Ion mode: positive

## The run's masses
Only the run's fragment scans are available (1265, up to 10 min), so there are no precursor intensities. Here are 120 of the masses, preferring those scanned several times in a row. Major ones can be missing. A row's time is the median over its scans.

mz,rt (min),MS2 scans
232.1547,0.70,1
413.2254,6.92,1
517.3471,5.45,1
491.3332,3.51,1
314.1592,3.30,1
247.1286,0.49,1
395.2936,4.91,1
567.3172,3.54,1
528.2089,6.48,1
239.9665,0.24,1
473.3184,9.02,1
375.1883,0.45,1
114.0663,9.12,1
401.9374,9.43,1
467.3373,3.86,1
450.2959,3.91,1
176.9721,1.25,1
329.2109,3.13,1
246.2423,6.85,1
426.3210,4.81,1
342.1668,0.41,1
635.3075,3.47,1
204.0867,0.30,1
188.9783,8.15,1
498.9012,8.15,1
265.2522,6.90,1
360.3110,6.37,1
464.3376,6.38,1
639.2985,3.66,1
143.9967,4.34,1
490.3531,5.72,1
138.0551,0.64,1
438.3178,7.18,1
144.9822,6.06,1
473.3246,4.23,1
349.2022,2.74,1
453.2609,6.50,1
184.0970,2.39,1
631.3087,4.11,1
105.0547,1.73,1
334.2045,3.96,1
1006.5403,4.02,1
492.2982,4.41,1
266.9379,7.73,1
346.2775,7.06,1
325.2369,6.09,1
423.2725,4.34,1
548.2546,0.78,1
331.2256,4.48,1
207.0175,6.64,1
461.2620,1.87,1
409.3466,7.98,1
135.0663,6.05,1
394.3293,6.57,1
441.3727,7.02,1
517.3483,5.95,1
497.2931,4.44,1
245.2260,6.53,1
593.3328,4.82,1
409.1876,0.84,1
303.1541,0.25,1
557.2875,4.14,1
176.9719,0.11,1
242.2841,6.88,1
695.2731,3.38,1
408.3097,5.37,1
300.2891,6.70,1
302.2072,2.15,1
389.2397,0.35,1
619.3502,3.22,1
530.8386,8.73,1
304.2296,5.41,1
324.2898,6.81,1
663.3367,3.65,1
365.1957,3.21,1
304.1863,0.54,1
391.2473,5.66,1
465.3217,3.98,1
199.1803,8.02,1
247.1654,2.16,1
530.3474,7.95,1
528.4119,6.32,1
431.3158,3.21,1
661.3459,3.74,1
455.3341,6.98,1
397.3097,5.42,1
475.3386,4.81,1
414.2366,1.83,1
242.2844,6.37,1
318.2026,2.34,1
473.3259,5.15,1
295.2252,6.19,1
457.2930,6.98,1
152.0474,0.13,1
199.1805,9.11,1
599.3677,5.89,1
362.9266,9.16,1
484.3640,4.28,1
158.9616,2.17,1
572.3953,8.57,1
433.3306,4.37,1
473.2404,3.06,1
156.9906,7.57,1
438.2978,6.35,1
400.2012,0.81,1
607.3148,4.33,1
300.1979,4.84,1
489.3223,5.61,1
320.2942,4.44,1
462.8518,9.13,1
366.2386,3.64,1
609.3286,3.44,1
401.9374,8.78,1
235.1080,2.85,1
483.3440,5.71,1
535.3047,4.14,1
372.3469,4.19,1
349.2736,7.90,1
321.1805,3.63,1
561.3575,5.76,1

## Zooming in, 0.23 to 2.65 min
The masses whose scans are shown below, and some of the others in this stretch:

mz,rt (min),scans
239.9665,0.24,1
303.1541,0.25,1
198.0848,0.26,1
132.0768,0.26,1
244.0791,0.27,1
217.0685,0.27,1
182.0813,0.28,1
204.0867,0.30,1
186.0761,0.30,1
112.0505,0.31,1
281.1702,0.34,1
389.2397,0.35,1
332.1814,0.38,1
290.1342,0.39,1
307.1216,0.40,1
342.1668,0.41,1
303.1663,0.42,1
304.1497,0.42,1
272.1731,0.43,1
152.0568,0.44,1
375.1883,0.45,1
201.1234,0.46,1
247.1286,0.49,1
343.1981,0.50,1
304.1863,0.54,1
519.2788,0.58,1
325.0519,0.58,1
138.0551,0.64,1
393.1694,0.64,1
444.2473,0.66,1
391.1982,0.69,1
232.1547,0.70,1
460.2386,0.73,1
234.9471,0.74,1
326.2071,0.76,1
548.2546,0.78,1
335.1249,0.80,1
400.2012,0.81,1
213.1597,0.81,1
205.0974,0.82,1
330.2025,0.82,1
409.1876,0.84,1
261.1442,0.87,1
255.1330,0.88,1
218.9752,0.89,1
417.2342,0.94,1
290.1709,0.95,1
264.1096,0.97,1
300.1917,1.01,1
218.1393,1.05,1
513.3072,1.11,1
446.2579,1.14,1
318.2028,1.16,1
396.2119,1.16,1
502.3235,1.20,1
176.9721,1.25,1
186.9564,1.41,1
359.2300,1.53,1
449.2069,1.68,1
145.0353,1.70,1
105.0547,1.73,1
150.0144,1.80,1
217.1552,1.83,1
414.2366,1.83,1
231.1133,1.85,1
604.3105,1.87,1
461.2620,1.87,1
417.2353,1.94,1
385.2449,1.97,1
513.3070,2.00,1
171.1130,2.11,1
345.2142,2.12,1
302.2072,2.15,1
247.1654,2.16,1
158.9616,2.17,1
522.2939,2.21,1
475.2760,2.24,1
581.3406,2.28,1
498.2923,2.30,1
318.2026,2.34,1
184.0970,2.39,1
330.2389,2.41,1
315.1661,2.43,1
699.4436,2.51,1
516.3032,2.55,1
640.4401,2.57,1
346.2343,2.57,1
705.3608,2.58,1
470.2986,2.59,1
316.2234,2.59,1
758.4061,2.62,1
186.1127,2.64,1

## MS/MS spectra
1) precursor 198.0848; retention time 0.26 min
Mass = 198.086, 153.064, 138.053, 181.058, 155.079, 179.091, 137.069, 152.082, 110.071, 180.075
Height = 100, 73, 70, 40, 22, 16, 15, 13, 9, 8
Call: [M+Na]+, C6H13N3O3, NC(=O)NCCCC(N)C(=O)O, Citrulline [level 2].
Assigned peaks:
  m/z 198.086 precursor
  m/z 181.058 C6H10N2NaO3+ loss of NH3
  m/z 180.075 C6H11N3NaO2+ loss of H2O
  m/z 155.079 C5H12N2NaO2+ loss of HNCO
  m/z 153.064 C5H10N2NaO2+ loss of CH3NO
  m/z 138.053 C5H9NNaO2+ loss of CH4N2O
  m/z 137.069 C5H10N2NaO+ loss of CH3NO2

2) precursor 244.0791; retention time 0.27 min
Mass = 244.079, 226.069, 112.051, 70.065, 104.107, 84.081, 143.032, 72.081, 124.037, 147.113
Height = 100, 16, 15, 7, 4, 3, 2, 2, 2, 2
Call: Likely formula C8H15NO6 ([M+Na]+, ion C8H15NNaO6+). Class: Organooxygen compounds.
Possible structures for C8H15NO6 [M+Na]+ (probability):
  N-acetylglucosamine, CC(=O)NC1C(O)OC(CO)C(O)C1O 47%
  N-Acetyl-D-Mannosamine, CC(=O)NC(C=O)C(O)C(O)C(O)CO 7%
  CN(C=O)C1C(O)OC(CO)C(O)C1O 7%
  none of these 39%
Assigned peaks:
  m/z 244.079 precursor
  m/z 226.069 C8H13NNaO5+ loss of H2O
  m/z 143.032 C4H8NaO4+
  m/z 124.037 C4H7NNaO2+
  m/z 104.107 C5H14NO+
  m/z 84.081 C5H10N+
  m/z 72.081 C4H10N+
  m/z 70.065 C4H8N+

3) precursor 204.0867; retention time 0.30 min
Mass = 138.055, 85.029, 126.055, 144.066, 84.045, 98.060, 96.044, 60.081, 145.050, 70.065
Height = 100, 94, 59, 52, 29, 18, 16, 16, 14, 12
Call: Ion formula C8H14NO5+; adduct and structure open. May be an in-source fragment.
Assigned peaks:
  m/z 145.050 C6H9O4+ loss of C2H5NO
  m/z 144.066 C6H10NO3+ loss of C2H4O2
  m/z 138.055 C7H8NO2+
  m/z 126.055 C6H8NO2+ loss of C2H6O3
  m/z 98.060 C5H8NO+
  m/z 96.044 C5H6NO+
  m/z 85.029 C4H5O2+
  m/z 84.045 C4H6NO+
  m/z 70.065 C4H8N+
  m/z 60.081 C3H10N+

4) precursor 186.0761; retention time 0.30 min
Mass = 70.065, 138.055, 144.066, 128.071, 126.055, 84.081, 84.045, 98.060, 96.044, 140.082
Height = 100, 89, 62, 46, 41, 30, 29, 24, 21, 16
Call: Ion formula C8H12NO4+; adduct and structure open. May be an in-source fragment.
Assigned peaks:
  m/z 144.066 C6H10NO3+ loss of C2H2O
  m/z 138.055 C7H8NO2+ loss of CH4O2
  m/z 128.071 C6H10NO2+ loss of C2H2O2
  m/z 126.055 C6H8NO2+ loss of C2H4O2
  m/z 98.060 C5H8NO+ loss of C3H4O3
  m/z 96.044 C5H6NO+ loss of C3H6O3
  m/z 84.081 C5H10N+
  m/z 84.045 C4H6NO+
  m/z 70.065 C4H8N+

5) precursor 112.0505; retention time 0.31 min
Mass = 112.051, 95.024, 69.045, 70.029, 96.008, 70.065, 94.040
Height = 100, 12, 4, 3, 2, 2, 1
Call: Ion formula C4H6N3O+; adduct and structure open.
Assigned peaks:
  m/z 112.051 precursor
  m/z 95.024 C4H3N2O+ loss of NH3
  m/z 94.040 C4H4N3+ loss of H2O
  m/z 70.029 C3H4NO+ loss of CH2N2
  m/z 69.045 C3H5N2+ loss of HNCO

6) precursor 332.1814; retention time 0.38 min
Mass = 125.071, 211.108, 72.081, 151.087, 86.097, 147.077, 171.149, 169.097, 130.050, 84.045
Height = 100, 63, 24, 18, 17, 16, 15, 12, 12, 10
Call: Likely formula C14H25N3O6 ([M+H]+, ion C14H26N3O6+).
Assigned peaks:
  m/z 211.108 C10H15N2O3+
  m/z 171.149 C9H19N2O+
  m/z 169.097 C8H13N2O2+
  m/z 151.087 C8H11N2O+
  m/z 147.077 C5H11N2O3+
  m/z 130.050 C5H8NO3+
  m/z 125.071 C6H9N2O+
  m/z 86.097 C5H12N+
  m/z 84.045 C4H6NO+
  m/z 72.081 C4H10N+

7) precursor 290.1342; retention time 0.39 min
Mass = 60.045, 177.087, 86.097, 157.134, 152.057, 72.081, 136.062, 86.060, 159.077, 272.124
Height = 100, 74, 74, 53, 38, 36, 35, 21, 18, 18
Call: Likely formula C11H19N3O6 ([M+H]+, ion C11H20N3O6+).
Possible structures for C11H19N3O6 [M+H]+ (probability):
  CC(=O)NC(C)C(=O)NC(CO)C(=O)NC(C)C(=O)O (in silico) 22%
  none of these 78%
Assigned peaks:
  m/z 272.124 C11H18N3O5+ loss of H2O
  m/z 177.087 C6H13N2O4+
  m/z 159.077 C6H11N2O3+
  m/z 157.134 C8H17N2O+
  m/z 86.097 C5H12N+
  m/z 86.060 C4H8NO+
  m/z 72.081 C4H10N+
  m/z 60.045 C2H6NO+

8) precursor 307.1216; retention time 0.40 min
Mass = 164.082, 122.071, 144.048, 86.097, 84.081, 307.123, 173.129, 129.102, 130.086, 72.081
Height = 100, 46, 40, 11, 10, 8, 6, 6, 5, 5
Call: Likely formula C14H19N4O2S ([M]+, ion C14H19N4O2S+).
Possible structures for C14H19N4O2S [M]+ (probability):
  CC(=O)Nc1nc(C)ncc1C[n+]1csc(CCO)c1C (in silico) 20%
  CC(=O)OCCc1sc[n+](Cc2cnc(C)nc2N)c1C 7%
  none of these 73%
Assigned peaks:
  m/z 307.123 precursor
  m/z 164.082 C8H10N3O+
  m/z 144.048 C6H10NOS+
  m/z 130.086 C6H12NO2+
  m/z 129.102 C6H13N2O+
  m/z 122.071 C6H8N3+
  m/z 86.097 C5H12N+
  m/z 84.081 C5H10N+
  m/z 72.081 C4H10N+

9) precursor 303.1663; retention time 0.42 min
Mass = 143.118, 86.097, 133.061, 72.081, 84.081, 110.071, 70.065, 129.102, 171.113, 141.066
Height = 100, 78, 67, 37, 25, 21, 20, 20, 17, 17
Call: Likely formula C12H22N4O5 ([M+H]+, ion C12H23N4O5+).
Assigned peaks:
  m/z 171.113 C8H15N2O2+
  m/z 143.118 C7H15N2O+
  m/z 141.066 C6H9N2O2+
  m/z 133.061 C4H9N2O3+
  m/z 129.102 C6H13N2O+
  m/z 110.071 C5H8N3+
  m/z 86.097 C5H12N+
  m/z 84.081 C5H10N+
  m/z 72.081 C4H10N+
  m/z 70.065 C4H8N+

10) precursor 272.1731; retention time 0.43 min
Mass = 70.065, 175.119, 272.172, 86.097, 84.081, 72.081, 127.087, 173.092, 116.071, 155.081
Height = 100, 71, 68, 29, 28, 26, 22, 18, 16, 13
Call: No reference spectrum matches. No confident formula. Low-mass fragments fit 173.092 C7H13N2O3+, 155.081 C7H11N2O2+, 127.087 C6H11N2O+, 86.097 C5H12N+, 84.081 C5H10N+, 72.081 C4H10N+, 70.065 C4H8N+.

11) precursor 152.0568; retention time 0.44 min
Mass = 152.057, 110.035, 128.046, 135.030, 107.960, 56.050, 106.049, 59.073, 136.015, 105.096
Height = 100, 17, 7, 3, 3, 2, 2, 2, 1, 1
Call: Ion formula C5H6N5O+; adduct and structure open.
Assigned peaks:
  m/z 152.057 precursor
  m/z 135.030 C5H3N4O+ loss of NH3
  m/z 110.035 C4H4N3O+ loss of CH2N2
  m/z 56.050 C3H6N+ loss of C2N4O

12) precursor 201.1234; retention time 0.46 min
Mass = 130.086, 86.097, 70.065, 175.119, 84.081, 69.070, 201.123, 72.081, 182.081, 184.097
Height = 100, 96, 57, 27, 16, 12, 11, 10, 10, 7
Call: Ion formula C9H17N2O3+; adduct and structure open. May be an in-source fragment.
Assigned peaks:
  m/z 201.123 precursor
  m/z 184.097 C9H14NO3+ loss of NH3
  m/z 130.086 C6H12NO2+ loss of C3H5NO
  m/z 86.097 C5H12N+
  m/z 84.081 C5H10N+
  m/z 72.081 C4H10N+
  m/z 70.065 C4H8N+
  m/z 69.070 C5H9+

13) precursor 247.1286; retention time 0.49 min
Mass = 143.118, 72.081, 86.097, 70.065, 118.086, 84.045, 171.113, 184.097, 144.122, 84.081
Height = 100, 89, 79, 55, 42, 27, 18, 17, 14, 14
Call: Level 3: related to the [M+H]+ ion of Gly-Ile, CCC(C)C(NC(=O)CN)C(=O)O, with +C2H2O2 (+58.0055 Da). 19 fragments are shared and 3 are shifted. Likely C10H18N2O5, observed as [M+H]+. Treat the relationship as a lead only.
Assigned peaks:
  m/z 184.097 C9H14NO3+ loss of CH5NO2
  m/z 171.113 C8H15N2O2+ loss of C2H4O3
  m/z 143.118 C7H15N2O+
  m/z 118.086 C5H12NO2+
  m/z 86.097 C5H12N+
  m/z 84.081 C5H10N+
  m/z 84.045 C4H6NO+
  m/z 72.081 C4H10N+
  m/z 70.065 C4H8N+

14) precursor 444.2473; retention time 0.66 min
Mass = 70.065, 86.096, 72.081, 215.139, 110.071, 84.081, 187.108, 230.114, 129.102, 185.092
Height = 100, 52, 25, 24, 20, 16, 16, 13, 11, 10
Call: Ion formula probably C19H34N5O7+. A better scan would help confirm this.
Assigned peaks:
  m/z 230.114 C9H16N3O4+
  m/z 215.139 C10H19N2O3+
  m/z 187.108 C8H15N2O3+
  m/z 185.092 C8H13N2O3+
  m/z 129.102 C6H13N2O+
  m/z 110.071 C5H8N3+
  m/z 86.096 C5H12N+
  m/z 84.081 C5H10N+
  m/z 72.081 C4H10N+
  m/z 70.065 C4H8N+

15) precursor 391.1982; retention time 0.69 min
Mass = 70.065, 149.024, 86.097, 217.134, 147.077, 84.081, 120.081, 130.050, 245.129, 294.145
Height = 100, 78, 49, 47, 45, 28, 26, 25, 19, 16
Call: Likely Pro-Phe-Gln, NC(=O)CCC(NC(=O)C(Cc1ccccc1)NC(=O)C1CCCN1)C(=O)O or a close isomer (C19H26N4O5, [M+H]+).
Assigned peaks:
  m/z 294.145 C14H20N3O4+ loss of C5H7NO
  m/z 245.129 C14H17N2O2+
  m/z 217.134 C13H17N2O+
  m/z 149.024 C8H5O3+
  m/z 147.077 C5H11N2O3+
  m/z 130.050 C5H8NO3+
  m/z 120.081 C8H10N+
  m/z 86.097 C5H12N+
  m/z 84.081 C5H10N+
  m/z 70.065 C4H8N+

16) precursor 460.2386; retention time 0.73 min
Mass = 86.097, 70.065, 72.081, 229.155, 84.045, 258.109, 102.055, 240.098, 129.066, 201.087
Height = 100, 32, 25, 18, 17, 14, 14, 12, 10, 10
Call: Likely formula C19H33N5O8 ([M+H]+, ion C19H34N5O8+).
Assigned peaks:
  m/z 258.109 C10H16N3O5+
  m/z 240.098 C10H14N3O4+
  m/z 229.155 C11H21N2O3+
  m/z 201.087 C8H13N2O4+
  m/z 129.066 C5H9N2O2+
  m/z 102.055 C4H8NO2+
  m/z 86.097 C5H12N+
  m/z 84.045 C4H6NO+
  m/z 72.081 C4H10N+
  m/z 70.065 C4H8N+

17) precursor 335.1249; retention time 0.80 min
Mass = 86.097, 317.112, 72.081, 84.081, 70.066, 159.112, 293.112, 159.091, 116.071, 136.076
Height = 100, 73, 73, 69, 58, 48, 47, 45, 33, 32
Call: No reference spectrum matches. Formula candidates: C16H19N2O6+ 0.33. Low-mass fragments fit 159.091 C10H11N2+, 136.076 C8H10NO+, 116.071 C5H10NO2+, 86.097 C5H12N+, 84.081 C5H10N+, 72.081 C4H10N+, 70.066 C4H8N+.

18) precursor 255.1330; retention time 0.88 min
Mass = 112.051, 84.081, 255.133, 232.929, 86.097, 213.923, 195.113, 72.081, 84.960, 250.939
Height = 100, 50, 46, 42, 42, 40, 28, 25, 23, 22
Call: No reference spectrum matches. No confident formula. Losses from the precursor: C2H4O2 to 195.113. Low-mass fragments fit 86.097 C5H12N+, 84.081 C5H10N+, 72.081 C4H10N+.

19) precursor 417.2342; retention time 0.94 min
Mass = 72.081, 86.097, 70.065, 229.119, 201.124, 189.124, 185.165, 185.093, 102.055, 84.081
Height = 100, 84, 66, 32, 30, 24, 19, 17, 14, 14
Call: Likely formula C18H32N4O7 ([M+H]+, ion C18H33N4O7+).
Assigned peaks:
  m/z 229.119 C10H17N2O4+
  m/z 201.124 C9H17N2O3+
  m/z 189.124 C8H17N2O3+
  m/z 185.165 C10H21N2O+
  m/z 185.093 C8H13N2O3+
  m/z 102.055 C4H8NO2+
  m/z 86.097 C5H12N+
  m/z 84.081 C5H10N+
  m/z 72.081 C4H10N+
  m/z 70.065 C4H8N+

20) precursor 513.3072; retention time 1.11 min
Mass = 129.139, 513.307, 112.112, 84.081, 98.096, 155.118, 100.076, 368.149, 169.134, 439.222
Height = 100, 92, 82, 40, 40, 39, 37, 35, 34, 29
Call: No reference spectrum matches. Formula candidates: C28H41N4O5+ 0.39. Low-mass fragments fit 169.134 C9H17N2O+, 155.118 C8H15N2O+, 129.139 C7H17N2+, 112.112 C7H14N+, 100.076 C5H10NO+, 98.096 C6H12N+, 84.081 C5H10N+.

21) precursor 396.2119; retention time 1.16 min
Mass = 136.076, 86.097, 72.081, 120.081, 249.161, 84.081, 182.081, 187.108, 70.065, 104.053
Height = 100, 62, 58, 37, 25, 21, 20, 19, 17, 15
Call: Tentatively Leu-Tyr-Thr, CC(C)CC(N)C(=O)NC(Cc1ccc(O)cc1)C(=O)NC(C(=O)O)C(C)O or a related isomer (C19H29N3O6, [M+H]+).
Assigned peaks:
  m/z 249.161 C14H21N2O2+
  m/z 187.108 C8H15N2O3+
  m/z 182.081 C9H12NO3+
  m/z 136.076 C8H10NO+
  m/z 120.081 C8H10N+
  m/z 86.097 C5H12N+
  m/z 84.081 C5H10N+
  m/z 72.081 C4H10N+
  m/z 70.065 C4H8N+

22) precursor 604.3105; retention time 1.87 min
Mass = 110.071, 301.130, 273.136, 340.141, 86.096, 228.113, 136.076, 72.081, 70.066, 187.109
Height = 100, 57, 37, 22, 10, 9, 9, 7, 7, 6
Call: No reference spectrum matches. No confident formula. Low-mass fragments fit 136.076 C8H10NO+, 110.071 C5H8N3+, 86.096 C5H12N+, 72.081 C4H10N+, 70.066 C4H8N+.

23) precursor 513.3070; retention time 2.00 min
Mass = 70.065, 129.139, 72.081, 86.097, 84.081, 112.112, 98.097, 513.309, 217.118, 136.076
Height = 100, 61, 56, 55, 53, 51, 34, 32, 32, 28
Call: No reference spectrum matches. Formula candidates: C28H41N4O5+ 0.16. Low-mass fragments fit 129.139 C7H17N2+, 112.112 C7H14N+, 98.097 C6H12N+, 86.097 C5H12N+, 84.081 C5H10N+, 72.081 C4H10N+, 70.065 C4H8N+.

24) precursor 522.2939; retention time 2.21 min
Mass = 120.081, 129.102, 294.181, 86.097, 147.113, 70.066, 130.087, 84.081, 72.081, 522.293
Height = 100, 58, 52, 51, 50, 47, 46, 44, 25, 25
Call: Likely formula C25H39N5O7 ([M+H]+, ion C25H40N5O7+). Class: Polypeptides.
Assigned peaks:
  m/z 522.293 precursor
  m/z 294.181 C15H24N3O3+
  m/z 147.113 C6H15N2O2+
  m/z 130.087 C6H12NO2+
  m/z 129.102 C6H13N2O+
  m/z 120.081 C8H10N+
  m/z 86.097 C5H12N+
  m/z 84.081 C5H10N+
  m/z 72.081 C4H10N+
  m/z 70.066 C4H8N+

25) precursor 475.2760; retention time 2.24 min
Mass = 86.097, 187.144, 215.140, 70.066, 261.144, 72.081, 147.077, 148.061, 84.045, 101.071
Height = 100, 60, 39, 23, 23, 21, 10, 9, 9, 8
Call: Ion formula probably C21H39N4O8+.
Assigned peaks:
  m/z 261.144 C11H21N2O5+
  m/z 215.140 C10H19N2O3+
  m/z 187.144 C9H19N2O2+
  m/z 148.061 C5H10NO4+
  m/z 147.077 C5H11N2O3+
  m/z 101.071 C4H9N2O+
  m/z 86.097 C5H12N+
  m/z 84.045 C4H6NO+
  m/z 72.081 C4H10N+
  m/z 70.066 C4H8N+

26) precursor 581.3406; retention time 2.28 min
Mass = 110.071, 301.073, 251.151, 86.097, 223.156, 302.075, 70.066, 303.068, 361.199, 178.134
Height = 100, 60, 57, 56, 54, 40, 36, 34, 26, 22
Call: Likely formula C26H44N8O7 ([M+H]+, ion C26H45N8O7+).
Possible structures for C26H44N8O7 [M+H]+ (probability):
  CC(C)CC(NC(=O)C(N)Cc1cnc[nH]1)C(=O)NC(CCC(N)=O)C(=O)NC(CC(C)C)C(=O)NC(C)C(=O)O (in silico) 8%
  CC(C)CC(N)C(=O)NC(Cc1cnc[nH]1)C(=O)NC(CCC(N)=O)C(=O)NC(CC(C)C)C(=O)NC(C)C(=O)O (in silico) 4%
  none of these 88%
Assigned peaks:
  m/z 361.199 C17H25N6O3+
  m/z 302.075 C12H10N6O4+•
  m/z 301.073 C17H9N4O2+
  m/z 251.151 C12H19N4O2+
  m/z 223.156 C11H19N4O+
  m/z 178.134 C10H16N3+
  m/z 110.071 C5H8N3+
  m/z 86.097 C5H12N+
  m/z 70.066 C4H8N+

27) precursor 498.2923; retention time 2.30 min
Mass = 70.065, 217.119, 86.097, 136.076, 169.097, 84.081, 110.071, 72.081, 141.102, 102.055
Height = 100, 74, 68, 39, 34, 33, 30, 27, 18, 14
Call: Likely formula C23H39N5O7 ([M+H]+, ion C23H40N5O7+).
Assigned peaks:
  m/z 217.119 C9H17N2O4+
  m/z 169.097 C8H13N2O2+
  m/z 141.102 C7H13N2O+
  m/z 136.076 C8H10NO+
  m/z 110.071 C5H8N3+
  m/z 102.055 C4H8NO2+
  m/z 86.097 C5H12N+
  m/z 84.081 C5H10N+
  m/z 72.081 C4H10N+
  m/z 70.065 C4H8N+

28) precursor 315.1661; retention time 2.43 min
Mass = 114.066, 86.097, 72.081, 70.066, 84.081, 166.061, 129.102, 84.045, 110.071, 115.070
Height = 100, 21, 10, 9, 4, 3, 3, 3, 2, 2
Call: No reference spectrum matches. Formula candidates: C13H23N4O5+ 0.70. Top candidate: [M+H]+ of C13H22N4O5. If C13H23N4O5+: assigned ions: 114.066 C4H8N3O+, 86.097 C5H12N+, 84.081 C5H10N+, 72.081 C4H10N+, 70.066 C4H8N+.

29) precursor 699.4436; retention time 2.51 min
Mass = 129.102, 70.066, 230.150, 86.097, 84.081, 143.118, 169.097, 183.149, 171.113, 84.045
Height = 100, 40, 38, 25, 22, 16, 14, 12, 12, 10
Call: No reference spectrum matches. No confident formula. Low-mass fragments fit 171.113 C8H15N2O2+, 143.118 C7H15N2O+, 129.102 C6H13N2O+, 86.097 C5H12N+, 84.081 C5H10N+, 84.045 C4H6NO+, 70.066 C4H8N+.

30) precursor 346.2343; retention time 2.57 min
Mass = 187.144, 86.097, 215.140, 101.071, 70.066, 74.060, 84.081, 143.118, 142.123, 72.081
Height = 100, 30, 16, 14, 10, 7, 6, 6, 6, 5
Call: Likely formula C16H31N3O5 ([M+H]+, ion C16H32N3O5+).
Possible structures for C16H31N3O5 [M+H]+ (probability):
  Thr-Ile-Ile, CCC(C)C(NC(=O)C(NC(=O)C(N)C(C)O)C(C)CC)C(=O)O 13%
  Thr-Ile-Leu, CCC(C)C(NC(=O)C(N)C(C)O)C(=O)NC(CC(C)C)C(=O)O 7%
  Thr-Leu-Ile, CCC(C)C(NC(=O)C(CC(C)C)NC(=O)C(N)C(C)O)C(=O)O 5%
  none of these 75%
Assigned peaks:
  m/z 215.140 C10H19N2O3+
  m/z 187.144 C9H19N2O2+
  m/z 143.118 C7H15N2O+
  m/z 142.123 C8H16NO+
  m/z 101.071 C4H9N2O+
  m/z 86.097 C5H12N+
  m/z 84.081 C5H10N+
  m/z 74.060 C3H8NO+
  m/z 72.081 C4H10N+
  m/z 70.066 C4H8N+

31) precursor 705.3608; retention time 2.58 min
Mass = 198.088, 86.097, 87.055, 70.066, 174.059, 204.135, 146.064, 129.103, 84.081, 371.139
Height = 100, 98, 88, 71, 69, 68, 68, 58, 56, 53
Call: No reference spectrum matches. No confident formula. Low-mass fragments fit 129.103 C6H13N2O+, 87.055 C3H7N2O+, 86.097 C5H12N+, 84.081 C5H10N+, 70.066 C4H8N+.

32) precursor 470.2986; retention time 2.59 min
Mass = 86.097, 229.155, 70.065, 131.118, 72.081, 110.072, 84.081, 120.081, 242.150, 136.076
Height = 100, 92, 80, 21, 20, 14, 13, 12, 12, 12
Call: Tentatively CCC(C)C(NC(=O)C1CCCN1C(=O)C(CCC(N)=O)NC(=O)C(N)CC(C)C)C(=O)O or a related isomer (C22H39N5O6, [M+H]+).
Assigned peaks:
  m/z 242.150 C11H20N3O3+
  m/z 229.155 C11H21N2O3+
  m/z 136.076 C8H10NO+
  m/z 131.118 C6H15N2O+
  m/z 120.081 C8H10N+
  m/z 110.072 C5H8N3+
  m/z 86.097 C5H12N+
  m/z 84.081 C5H10N+
  m/z 72.081 C4H10N+
  m/z 70.065 C4H8N+

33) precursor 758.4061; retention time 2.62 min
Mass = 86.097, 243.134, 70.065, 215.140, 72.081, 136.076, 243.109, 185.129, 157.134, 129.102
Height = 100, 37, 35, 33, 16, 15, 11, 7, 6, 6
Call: Ion formula probably C32H56N9O12+.
Assigned peaks:
  m/z 243.134 C11H19N2O4+
  m/z 243.109 C9H15N4O4+
  m/z 215.140 C10H19N2O3+
  m/z 185.129 C9H17N2O2+
  m/z 157.134 C8H17N2O+
  m/z 136.076 C8H10NO+
  m/z 129.102 C6H13N2O+
  m/z 86.097 C5H12N+
  m/z 72.081 C4H10N+
  m/z 70.065 C4H8N+

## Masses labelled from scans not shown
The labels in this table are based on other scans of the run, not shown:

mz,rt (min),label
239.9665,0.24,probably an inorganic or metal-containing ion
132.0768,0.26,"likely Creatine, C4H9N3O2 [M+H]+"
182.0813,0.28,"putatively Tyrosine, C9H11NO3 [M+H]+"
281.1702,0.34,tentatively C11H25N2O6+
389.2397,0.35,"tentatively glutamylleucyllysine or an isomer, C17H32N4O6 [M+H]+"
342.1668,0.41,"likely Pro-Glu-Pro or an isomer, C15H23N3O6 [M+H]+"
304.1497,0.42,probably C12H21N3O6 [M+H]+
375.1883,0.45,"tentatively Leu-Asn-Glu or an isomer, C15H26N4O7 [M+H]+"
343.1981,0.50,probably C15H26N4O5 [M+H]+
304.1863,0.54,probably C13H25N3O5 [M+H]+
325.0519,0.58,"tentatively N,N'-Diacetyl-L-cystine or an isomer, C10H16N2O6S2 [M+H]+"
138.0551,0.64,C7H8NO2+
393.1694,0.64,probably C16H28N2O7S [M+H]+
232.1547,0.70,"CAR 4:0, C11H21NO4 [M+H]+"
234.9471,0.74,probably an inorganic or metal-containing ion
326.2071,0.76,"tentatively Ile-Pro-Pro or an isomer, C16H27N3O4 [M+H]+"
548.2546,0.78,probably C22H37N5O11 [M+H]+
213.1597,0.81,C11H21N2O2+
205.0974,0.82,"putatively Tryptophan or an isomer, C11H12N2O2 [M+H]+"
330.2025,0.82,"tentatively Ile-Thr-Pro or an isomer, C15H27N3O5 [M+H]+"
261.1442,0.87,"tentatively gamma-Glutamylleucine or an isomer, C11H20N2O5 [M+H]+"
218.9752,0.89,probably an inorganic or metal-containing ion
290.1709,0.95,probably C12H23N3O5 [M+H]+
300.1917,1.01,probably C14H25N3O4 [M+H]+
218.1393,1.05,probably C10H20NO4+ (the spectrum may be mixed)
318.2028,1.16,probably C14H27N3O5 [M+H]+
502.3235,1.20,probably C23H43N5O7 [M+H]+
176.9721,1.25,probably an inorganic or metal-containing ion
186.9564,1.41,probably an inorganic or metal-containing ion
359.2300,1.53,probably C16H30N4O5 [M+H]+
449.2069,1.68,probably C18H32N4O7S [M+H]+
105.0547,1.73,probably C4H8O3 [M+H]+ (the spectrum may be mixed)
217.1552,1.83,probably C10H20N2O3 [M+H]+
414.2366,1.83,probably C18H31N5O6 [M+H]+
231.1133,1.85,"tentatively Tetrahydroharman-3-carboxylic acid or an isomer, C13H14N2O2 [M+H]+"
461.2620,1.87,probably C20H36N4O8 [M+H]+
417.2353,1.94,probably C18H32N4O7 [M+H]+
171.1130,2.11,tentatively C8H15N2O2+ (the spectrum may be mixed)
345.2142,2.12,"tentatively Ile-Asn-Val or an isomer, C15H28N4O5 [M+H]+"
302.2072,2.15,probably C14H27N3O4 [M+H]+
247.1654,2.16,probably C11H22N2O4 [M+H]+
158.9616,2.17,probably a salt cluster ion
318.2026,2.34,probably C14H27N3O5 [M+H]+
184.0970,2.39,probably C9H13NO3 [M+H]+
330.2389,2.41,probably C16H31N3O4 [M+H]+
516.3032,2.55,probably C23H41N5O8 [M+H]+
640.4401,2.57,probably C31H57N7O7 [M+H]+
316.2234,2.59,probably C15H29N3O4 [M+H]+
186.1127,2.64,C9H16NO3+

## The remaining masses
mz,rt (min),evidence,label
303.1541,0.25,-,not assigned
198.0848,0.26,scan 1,"putatively Citrulline, C6H13N3O3 [M+Na]+"
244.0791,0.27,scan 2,probably C8H15NO6 [M+Na]+
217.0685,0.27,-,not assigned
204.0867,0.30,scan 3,C8H14NO5+
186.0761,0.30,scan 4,C8H12NO4+
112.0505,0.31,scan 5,C4H6N3O+
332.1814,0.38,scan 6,probably C14H25N3O6 [M+H]+
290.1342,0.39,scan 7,probably C11H19N3O6 [M+H]+
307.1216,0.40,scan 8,probably C14H19N4O2S [M]+
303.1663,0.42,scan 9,probably C12H22N4O5 [M+H]+
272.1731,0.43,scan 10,not assigned
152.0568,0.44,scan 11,C5H6N5O+
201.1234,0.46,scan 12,C9H17N2O3+
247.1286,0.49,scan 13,probably C10H18N2O5 [M+H]+
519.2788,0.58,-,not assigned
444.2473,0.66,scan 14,tentatively C19H34N5O7+
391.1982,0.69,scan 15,"likely Pro-Phe-Gln or an isomer, C19H26N4O5 [M+H]+"
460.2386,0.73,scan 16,probably C19H33N5O8 [M+H]+
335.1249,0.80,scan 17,not assigned
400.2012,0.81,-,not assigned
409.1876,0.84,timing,probably [2M+H]+ of the molecule that gives 205.0974 (putatively Tryptophan or an isomer)
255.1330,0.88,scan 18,not assigned
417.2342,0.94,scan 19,probably C18H32N4O7 [M+H]+
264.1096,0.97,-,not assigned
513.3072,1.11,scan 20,not assigned
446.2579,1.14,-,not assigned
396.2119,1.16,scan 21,"tentatively Leu-Tyr-Thr or an isomer, C19H29N3O6 [M+H]+"
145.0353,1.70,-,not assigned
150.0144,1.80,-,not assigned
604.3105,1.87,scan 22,not assigned
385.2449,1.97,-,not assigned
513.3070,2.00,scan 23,not assigned
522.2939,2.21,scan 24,probably C25H39N5O7 [M+H]+
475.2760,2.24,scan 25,tentatively C21H39N4O8+
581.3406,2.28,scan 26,probably C26H44N8O7 [M+H]+
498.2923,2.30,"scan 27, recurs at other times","probably C23H39N5O7 [M+H]+ (perhaps background, or a peak's tail)"
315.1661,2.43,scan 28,not assigned
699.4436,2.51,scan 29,not assigned
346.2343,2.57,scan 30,probably C16H31N3O5 [M+H]+
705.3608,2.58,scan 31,not assigned
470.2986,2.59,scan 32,"tentatively CCC(C)C(NC(=O)C1CCCN1C(=O)C(CCC(N)=O)NC(=O)C(N)CC(C)C)C(=O)O or an isomer, C22H39N5O6 [M+H]+"
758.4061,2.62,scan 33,tentatively C32H56N9O12+

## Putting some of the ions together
- At 0.82 min, 2 masses probably come from one molecule, putatively Tryptophan or an isomer (C11H12N2O2): 205.0974 [M+H]+ and 409.1876 [2M+H]+.